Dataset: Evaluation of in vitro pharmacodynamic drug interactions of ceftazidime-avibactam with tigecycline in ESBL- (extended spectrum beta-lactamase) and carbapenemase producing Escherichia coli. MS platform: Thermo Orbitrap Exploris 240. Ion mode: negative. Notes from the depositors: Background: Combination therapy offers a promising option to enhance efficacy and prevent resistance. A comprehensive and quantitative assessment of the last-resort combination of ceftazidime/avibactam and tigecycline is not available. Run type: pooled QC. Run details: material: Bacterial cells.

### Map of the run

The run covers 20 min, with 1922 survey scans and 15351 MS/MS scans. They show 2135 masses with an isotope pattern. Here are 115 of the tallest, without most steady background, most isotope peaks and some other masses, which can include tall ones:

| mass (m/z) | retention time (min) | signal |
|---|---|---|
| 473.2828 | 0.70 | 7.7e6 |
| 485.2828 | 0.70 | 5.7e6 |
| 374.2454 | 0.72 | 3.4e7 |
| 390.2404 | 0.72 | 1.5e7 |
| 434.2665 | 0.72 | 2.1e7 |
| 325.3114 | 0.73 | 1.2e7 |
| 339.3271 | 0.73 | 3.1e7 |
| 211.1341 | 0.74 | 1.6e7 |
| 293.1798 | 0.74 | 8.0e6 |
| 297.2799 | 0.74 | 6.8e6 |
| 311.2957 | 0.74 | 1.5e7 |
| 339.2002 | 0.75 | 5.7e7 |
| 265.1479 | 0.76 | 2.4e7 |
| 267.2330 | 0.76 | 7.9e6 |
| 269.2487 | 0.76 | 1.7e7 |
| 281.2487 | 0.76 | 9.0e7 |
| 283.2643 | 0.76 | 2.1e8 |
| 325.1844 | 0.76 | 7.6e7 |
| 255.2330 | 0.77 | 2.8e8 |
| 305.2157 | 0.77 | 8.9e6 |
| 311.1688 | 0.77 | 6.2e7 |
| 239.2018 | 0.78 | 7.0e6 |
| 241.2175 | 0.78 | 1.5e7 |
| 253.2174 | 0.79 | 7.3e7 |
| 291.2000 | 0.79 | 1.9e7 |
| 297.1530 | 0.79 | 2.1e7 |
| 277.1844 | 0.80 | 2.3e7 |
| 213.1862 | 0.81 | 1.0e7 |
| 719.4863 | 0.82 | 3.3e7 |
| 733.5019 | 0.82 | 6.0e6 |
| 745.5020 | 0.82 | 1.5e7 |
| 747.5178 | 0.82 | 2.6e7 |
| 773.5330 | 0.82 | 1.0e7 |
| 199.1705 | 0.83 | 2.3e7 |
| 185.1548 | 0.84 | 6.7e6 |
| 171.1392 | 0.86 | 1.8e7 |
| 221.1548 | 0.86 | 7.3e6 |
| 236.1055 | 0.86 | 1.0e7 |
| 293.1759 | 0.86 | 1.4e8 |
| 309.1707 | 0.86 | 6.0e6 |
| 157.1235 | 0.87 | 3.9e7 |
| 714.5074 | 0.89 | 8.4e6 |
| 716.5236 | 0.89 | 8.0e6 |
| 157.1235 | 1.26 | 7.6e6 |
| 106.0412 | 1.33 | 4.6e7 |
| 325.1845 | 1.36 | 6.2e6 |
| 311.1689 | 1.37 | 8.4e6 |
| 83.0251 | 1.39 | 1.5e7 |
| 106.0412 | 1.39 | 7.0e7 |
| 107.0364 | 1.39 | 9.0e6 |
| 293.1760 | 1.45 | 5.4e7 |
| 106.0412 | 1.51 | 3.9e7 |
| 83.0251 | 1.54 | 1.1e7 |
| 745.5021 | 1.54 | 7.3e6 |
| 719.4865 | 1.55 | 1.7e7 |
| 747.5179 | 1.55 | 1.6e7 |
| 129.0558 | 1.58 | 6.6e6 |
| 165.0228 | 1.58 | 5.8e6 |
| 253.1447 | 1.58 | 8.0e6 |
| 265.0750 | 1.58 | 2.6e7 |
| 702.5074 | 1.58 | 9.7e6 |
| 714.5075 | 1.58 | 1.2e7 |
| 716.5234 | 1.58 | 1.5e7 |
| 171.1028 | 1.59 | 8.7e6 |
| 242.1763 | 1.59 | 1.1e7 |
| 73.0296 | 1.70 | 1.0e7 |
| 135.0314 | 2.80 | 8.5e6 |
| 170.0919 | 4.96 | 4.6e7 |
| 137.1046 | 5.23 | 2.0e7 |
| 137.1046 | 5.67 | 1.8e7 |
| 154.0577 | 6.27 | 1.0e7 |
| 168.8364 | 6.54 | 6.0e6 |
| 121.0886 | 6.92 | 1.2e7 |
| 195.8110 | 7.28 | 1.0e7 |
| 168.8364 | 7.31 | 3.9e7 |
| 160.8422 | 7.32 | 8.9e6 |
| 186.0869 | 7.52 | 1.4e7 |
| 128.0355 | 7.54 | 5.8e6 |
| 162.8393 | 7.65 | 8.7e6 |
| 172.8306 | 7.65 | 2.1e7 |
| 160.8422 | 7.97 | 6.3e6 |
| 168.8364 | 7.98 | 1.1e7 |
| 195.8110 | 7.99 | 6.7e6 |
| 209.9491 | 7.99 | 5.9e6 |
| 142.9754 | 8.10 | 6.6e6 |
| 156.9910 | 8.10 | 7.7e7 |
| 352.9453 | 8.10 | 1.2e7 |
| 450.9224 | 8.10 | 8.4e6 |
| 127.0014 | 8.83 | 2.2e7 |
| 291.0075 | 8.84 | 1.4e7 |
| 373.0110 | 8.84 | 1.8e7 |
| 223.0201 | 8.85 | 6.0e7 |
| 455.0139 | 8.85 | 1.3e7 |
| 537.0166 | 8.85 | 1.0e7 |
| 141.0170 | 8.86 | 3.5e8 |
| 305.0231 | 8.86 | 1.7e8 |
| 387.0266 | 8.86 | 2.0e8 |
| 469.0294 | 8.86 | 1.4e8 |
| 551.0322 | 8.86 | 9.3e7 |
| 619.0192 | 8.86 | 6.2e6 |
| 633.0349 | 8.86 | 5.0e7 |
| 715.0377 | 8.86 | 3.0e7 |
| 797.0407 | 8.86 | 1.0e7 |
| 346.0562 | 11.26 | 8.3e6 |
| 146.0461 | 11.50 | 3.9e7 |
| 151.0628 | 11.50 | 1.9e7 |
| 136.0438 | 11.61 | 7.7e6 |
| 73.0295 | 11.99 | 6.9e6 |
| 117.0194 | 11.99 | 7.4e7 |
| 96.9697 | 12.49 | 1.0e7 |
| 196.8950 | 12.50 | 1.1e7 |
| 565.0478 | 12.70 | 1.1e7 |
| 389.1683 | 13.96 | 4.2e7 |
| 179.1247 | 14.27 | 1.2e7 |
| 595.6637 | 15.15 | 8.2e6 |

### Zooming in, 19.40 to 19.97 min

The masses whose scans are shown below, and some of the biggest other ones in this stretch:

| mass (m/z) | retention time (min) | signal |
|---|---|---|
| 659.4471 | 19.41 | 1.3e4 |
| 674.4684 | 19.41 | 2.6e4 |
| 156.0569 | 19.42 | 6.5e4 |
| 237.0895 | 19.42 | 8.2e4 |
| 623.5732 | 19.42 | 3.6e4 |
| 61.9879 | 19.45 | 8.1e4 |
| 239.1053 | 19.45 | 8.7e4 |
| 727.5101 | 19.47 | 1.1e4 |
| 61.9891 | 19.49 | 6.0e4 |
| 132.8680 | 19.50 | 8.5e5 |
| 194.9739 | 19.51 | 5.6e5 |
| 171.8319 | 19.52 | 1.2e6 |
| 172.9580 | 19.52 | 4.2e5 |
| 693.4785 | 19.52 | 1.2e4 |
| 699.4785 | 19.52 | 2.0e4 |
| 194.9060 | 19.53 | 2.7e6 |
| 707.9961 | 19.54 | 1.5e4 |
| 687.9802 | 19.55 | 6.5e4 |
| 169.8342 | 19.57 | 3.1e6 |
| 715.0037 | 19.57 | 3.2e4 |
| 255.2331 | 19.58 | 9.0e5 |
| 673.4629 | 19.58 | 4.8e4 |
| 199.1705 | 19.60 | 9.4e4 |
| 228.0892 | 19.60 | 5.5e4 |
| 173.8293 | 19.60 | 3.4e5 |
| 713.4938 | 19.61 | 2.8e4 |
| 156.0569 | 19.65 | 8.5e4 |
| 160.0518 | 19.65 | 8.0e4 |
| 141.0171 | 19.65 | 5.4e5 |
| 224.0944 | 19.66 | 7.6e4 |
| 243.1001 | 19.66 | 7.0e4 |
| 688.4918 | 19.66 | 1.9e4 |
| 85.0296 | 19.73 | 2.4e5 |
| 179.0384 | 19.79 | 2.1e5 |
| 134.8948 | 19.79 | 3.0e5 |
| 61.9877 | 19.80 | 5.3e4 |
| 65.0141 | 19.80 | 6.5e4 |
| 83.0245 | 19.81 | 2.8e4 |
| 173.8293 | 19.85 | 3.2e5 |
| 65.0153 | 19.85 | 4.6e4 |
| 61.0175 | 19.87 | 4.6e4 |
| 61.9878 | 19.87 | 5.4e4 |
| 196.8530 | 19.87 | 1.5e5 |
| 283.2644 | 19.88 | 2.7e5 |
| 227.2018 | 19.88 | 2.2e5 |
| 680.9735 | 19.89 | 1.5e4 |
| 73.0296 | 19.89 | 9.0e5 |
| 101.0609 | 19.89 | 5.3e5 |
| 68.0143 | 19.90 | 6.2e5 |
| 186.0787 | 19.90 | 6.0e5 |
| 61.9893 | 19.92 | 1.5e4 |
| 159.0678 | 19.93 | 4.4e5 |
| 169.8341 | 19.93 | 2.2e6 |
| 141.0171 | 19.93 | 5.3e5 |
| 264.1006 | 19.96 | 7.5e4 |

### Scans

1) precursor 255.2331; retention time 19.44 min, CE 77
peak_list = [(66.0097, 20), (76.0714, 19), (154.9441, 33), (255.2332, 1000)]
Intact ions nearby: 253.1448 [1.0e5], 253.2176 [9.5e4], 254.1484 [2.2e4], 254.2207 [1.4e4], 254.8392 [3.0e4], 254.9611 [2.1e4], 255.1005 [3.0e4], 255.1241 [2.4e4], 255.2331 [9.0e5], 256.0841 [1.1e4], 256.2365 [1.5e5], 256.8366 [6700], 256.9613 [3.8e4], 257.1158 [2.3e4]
Ion formula C16H31O2-; adduct and structure open.

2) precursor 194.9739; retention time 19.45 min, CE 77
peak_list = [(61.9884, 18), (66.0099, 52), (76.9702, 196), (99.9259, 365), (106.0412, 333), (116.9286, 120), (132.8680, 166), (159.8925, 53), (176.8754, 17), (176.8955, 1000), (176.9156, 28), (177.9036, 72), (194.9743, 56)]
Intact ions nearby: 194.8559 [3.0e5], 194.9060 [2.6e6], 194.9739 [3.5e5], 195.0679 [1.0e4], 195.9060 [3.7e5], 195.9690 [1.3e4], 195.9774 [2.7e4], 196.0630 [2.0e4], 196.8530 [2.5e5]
Likely inorganic or metal-containing ion. Estimated probability 0.80. The spectrum may be mixed.

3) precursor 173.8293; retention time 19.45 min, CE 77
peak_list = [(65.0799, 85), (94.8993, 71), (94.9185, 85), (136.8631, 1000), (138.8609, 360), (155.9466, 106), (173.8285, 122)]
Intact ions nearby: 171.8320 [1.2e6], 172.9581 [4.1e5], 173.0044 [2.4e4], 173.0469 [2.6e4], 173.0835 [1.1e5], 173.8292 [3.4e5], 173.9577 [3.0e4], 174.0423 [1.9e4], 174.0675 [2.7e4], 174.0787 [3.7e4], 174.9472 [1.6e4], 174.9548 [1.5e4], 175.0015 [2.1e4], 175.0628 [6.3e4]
Likely inorganic or metal-containing ion. Estimated probability 0.80.

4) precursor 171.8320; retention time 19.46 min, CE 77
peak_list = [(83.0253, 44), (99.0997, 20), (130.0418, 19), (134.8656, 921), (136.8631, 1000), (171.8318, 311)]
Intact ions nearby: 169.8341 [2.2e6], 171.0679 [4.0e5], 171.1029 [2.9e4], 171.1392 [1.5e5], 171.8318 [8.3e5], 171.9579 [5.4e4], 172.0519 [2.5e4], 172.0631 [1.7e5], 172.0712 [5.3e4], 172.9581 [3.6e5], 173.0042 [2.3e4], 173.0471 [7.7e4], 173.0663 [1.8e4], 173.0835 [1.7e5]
Likely inorganic or metal-containing ion. A better scan would help confirm this. Estimated probability 0.78.

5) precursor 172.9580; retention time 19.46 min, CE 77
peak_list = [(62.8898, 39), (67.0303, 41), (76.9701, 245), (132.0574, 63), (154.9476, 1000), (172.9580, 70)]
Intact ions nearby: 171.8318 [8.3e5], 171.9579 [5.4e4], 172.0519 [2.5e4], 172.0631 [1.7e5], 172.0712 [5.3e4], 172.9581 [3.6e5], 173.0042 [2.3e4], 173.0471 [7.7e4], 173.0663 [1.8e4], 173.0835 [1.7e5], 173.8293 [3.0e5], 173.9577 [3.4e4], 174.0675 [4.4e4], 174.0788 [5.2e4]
Best ion formula, uncertain: C2H5O5S2-. A better scan would help confirm this. Estimated probability 0.70.
Fragment ions: m/z 172.9580 C2H5O5S2- (precursor); m/z 154.9476 C2H3O4S2-; m/z 76.9701 CHO2S-

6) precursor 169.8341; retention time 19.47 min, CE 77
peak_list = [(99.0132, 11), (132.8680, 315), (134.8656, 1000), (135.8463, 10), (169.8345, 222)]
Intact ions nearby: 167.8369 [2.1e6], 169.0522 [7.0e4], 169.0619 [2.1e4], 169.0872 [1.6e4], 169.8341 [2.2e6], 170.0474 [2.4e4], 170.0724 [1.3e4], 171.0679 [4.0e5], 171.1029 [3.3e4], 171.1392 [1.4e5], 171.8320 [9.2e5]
Likely inorganic or metal-containing ion. Estimated probability 0.65.

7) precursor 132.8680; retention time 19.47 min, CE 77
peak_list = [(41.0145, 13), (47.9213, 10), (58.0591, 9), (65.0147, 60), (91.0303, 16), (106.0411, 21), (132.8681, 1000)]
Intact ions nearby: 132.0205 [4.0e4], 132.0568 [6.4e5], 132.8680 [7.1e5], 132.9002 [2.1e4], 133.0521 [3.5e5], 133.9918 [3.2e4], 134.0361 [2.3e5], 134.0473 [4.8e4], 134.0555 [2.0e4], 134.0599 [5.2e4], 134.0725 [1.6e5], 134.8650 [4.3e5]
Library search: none. No confident formula.

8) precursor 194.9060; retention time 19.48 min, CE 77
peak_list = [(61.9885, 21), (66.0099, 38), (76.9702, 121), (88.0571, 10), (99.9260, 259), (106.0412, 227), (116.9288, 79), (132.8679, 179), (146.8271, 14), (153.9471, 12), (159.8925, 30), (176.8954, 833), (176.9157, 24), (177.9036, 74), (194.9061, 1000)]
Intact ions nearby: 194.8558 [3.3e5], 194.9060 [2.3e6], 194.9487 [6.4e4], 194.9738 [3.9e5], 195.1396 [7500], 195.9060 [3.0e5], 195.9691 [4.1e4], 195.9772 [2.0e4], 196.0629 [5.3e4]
Likely inorganic or metal-containing ion. Estimated probability 0.80.

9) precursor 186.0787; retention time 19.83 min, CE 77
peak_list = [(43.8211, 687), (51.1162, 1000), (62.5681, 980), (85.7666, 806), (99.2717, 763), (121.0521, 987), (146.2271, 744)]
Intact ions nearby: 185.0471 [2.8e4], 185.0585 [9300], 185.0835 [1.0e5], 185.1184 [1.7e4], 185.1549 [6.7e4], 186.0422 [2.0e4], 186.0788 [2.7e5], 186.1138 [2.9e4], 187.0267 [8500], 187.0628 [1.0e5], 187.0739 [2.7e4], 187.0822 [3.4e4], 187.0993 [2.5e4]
Ion formula C9H8N5-; adduct and structure open. A better scan would help confirm this. Some main peaks are unassigned, so the spectrum may be mixed.

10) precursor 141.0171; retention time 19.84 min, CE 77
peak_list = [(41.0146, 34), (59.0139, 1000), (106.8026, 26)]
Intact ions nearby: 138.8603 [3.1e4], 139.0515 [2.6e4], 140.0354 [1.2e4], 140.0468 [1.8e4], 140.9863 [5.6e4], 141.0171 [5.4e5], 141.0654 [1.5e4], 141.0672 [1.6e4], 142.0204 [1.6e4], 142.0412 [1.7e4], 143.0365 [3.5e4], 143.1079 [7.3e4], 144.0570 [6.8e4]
Best ion formula, uncertain: C4H6NaO4-. This ion alone may not settle the call. Estimated probability 0.87.
Fragment ions: m/z 59.0139 C2H3O2-

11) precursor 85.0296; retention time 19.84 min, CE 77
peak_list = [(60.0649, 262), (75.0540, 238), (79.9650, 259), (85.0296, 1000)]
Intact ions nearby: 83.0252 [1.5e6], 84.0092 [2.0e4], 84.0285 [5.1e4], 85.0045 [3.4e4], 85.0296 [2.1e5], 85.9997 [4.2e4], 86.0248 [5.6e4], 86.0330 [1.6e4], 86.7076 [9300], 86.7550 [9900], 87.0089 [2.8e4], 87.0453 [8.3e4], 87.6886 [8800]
Best ion formula, uncertain: C4H5O2-.

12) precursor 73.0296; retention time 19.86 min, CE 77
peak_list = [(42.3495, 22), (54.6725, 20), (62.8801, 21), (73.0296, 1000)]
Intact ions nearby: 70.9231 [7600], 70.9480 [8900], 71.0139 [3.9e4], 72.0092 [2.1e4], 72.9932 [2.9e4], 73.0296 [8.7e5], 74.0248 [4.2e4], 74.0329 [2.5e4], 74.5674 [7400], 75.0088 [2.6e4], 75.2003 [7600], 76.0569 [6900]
Ion formula C3H5O2-; adduct and structure open. A better scan would help confirm this.

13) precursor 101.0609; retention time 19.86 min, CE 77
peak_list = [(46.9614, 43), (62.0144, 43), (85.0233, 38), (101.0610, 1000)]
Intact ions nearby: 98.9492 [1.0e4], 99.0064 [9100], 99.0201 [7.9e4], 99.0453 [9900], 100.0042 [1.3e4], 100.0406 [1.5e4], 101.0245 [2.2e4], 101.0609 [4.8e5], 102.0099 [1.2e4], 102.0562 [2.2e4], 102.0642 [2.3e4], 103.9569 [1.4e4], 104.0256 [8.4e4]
Ion formula C5H9O2-; adduct and structure open.

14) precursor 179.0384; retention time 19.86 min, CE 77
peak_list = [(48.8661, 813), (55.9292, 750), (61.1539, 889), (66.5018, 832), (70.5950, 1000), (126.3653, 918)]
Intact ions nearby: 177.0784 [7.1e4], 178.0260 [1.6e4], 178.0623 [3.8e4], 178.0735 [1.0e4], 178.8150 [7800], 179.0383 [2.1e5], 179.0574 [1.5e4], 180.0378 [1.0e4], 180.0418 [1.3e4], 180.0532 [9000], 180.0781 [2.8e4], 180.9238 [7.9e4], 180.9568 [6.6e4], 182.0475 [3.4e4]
Ion formula C6H11O4S-; adduct and structure open. A better scan would help confirm this. Some main peaks are unassigned, so the spectrum may be mixed.

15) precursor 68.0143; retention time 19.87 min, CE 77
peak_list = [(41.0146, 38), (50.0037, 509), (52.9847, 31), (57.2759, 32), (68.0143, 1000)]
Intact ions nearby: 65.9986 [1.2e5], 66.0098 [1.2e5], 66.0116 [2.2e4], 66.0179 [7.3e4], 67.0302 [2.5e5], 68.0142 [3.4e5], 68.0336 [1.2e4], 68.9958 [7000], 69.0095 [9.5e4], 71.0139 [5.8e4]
Likely formula C3H3NO ([M-H]-, ion C3H2NO-). Estimated probability 0.90.
Ranked candidates for C3H3NO [M-H]-: 2-aminocycloprop-2-en-1-one, Nc1cc1=O 0.07; Propiolamide, C#CC(N)=O 0.05; 2-hydroxyprop-2-enenitrile, C=C(O)C#N 0.04; other 0.84
Fragment ions: m/z 68.0143 C3H2NO- (precursor); m/z 50.0037 C3N-

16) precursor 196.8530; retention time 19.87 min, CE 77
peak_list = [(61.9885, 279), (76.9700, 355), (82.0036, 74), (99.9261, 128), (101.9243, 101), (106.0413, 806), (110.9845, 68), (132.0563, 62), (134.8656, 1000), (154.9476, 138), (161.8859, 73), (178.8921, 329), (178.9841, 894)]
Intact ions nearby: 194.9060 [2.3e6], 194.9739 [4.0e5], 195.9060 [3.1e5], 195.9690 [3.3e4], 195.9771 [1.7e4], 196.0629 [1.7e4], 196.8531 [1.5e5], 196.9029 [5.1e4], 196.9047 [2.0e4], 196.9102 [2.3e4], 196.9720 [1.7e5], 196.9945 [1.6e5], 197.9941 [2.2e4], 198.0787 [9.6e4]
Likely inorganic or metal-containing ion. Estimated probability 0.80. The spectrum may be mixed.

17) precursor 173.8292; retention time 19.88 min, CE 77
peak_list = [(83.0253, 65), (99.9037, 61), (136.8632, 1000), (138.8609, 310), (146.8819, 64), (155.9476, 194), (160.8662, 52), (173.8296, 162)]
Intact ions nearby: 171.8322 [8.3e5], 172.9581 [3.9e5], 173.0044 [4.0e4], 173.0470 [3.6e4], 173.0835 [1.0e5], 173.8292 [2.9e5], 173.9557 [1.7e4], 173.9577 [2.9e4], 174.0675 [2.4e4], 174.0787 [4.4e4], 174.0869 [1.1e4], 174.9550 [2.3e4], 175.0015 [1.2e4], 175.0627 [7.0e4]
Likely inorganic or metal-containing ion. Estimated probability 0.80.

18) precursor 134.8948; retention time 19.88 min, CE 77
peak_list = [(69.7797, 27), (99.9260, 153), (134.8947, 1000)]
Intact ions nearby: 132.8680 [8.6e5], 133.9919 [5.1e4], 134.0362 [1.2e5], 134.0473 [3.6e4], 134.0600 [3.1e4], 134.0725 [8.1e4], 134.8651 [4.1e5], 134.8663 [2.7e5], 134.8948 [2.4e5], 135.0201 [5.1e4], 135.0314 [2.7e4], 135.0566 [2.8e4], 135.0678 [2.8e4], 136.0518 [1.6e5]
Likely inorganic or metal-containing ion. A better scan would help confirm this. Estimated probability 0.78. The spectrum may be mixed.

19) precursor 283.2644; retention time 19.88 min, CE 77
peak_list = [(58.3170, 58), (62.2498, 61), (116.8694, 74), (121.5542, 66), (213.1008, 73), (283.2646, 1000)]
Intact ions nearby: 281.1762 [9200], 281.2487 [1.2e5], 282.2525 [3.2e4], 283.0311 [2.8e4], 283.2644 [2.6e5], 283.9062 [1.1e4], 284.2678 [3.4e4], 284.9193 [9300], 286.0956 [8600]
Ion formula C18H35O2-; adduct and structure open. A better scan would help confirm this.

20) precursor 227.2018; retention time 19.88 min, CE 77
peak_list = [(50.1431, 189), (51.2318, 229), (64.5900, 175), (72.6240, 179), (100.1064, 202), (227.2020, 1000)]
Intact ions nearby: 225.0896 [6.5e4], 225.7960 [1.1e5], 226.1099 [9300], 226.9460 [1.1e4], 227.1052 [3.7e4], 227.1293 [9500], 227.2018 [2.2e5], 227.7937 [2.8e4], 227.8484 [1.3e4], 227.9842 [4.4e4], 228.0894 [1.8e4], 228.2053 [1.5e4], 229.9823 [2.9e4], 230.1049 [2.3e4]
Best ion formula, uncertain: C14H27O2-. A better scan would help confirm this.

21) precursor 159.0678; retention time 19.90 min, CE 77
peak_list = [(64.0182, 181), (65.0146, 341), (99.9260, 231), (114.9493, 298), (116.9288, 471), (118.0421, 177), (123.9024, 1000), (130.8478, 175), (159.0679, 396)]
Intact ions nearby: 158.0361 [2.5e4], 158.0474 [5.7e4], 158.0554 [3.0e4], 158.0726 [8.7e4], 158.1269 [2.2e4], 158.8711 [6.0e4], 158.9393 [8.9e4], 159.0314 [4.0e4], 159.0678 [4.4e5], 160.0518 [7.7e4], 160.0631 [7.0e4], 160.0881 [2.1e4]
Likely inorganic or metal-containing ion. Estimated probability 0.80.

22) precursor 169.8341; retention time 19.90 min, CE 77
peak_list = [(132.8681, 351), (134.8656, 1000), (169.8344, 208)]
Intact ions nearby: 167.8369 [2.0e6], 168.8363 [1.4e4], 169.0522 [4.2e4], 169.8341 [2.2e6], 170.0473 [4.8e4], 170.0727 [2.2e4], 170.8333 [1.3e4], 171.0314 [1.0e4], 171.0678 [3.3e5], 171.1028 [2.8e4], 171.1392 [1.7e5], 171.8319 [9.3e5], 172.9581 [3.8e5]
Likely inorganic or metal-containing ion. A better scan would help confirm this. Estimated probability 0.78.

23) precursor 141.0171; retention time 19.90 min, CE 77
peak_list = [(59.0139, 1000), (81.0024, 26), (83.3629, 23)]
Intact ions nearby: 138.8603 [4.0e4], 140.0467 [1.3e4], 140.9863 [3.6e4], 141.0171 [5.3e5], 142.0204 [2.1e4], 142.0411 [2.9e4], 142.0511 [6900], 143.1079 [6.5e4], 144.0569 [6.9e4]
Best ion formula, uncertain: C4H6NaO4-. This ion alone may not settle the call. Estimated probability 0.84.
Fragment ions: m/z 59.0139 C2H3O2-

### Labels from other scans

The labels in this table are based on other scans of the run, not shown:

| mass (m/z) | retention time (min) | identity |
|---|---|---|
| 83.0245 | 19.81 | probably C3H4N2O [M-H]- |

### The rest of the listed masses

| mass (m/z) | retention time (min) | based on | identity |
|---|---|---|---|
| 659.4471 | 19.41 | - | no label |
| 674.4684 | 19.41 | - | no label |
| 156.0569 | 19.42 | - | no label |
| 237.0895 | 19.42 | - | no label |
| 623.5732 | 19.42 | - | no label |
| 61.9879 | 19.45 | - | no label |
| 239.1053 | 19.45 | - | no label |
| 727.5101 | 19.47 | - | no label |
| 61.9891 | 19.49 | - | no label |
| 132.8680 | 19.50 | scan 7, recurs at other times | no label (perhaps background, or a peak's tail) |
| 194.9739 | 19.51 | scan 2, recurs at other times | probably an inorganic or metal-containing ion (perhaps background, or a peak's tail) |
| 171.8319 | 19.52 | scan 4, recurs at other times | probably an inorganic or metal-containing ion (perhaps background, or a peak's tail) |
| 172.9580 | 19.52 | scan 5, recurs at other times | tentatively C2H5O5S2- (perhaps background, or a peak's tail) |
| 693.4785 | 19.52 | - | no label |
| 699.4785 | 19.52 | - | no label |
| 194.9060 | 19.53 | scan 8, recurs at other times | probably an inorganic or metal-containing ion (perhaps background, or a peak's tail) |
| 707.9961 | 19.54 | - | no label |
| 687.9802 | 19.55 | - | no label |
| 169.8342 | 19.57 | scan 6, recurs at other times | probably an inorganic or metal-containing ion (perhaps background, or a peak's tail) |
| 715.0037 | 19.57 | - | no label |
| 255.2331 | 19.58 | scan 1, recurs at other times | probably C16H31O2- (perhaps background, or a peak's tail) |
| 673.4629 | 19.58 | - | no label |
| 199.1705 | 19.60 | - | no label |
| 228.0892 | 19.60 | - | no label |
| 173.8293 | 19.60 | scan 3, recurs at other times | probably an inorganic or metal-containing ion (perhaps background, or a peak's tail) |
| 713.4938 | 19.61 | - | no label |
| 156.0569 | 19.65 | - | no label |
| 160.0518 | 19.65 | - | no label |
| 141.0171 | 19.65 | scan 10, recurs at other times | tentatively C4H6NaO4- (perhaps background, or a peak's tail) |
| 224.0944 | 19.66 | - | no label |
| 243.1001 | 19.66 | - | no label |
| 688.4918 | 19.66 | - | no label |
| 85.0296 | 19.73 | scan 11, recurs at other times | tentatively C4H5O2- (perhaps background, or a peak's tail) |
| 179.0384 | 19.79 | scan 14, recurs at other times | probably C6H11O4S- (the spectrum may be mixed) (perhaps background, or a peak's tail) |
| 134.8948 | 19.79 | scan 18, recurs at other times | probably an inorganic or metal-containing ion (perhaps background, or a peak's tail) |
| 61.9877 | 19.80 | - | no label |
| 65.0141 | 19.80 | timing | probably [M-H-H2O]- of the molecule that gives 83.0245 (C3H4N2O) |
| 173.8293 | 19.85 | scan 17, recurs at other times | probably an inorganic or metal-containing ion (perhaps background, or a peak's tail) |
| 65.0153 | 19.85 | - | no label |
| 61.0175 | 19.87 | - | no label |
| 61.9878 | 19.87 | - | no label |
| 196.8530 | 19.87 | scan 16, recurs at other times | probably an inorganic or metal-containing ion (perhaps background, or a peak's tail) |
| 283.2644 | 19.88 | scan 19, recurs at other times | probably C18H35O2- (perhaps background, or a peak's tail) |
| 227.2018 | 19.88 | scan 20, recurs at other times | tentatively C14H27O2- (perhaps background, or a peak's tail) |
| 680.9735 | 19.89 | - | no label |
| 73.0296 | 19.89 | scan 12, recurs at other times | probably C3H5O2- (perhaps background, or a peak's tail) |
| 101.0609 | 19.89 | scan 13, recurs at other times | probably C5H9O2- (perhaps background, or a peak's tail) |
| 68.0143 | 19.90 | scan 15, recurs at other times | probably C3H3NO [M-H]- (perhaps background, or a peak's tail) |
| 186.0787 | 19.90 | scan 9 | probably C9H8N5- (the spectrum may be mixed) |
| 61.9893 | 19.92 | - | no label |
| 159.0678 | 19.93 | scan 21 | probably an inorganic or metal-containing ion |
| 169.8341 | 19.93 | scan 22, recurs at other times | probably an inorganic or metal-containing ion (perhaps background, or a peak's tail) |
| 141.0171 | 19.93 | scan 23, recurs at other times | tentatively C4H6NaO4- (perhaps background, or a peak's tail) |
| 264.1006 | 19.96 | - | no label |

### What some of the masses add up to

- At 19.81 min, 2 masses probably come from one molecule, C3H4N2O: 83.0245 [M-H]- and 65.0141 [M-H-H2O]-.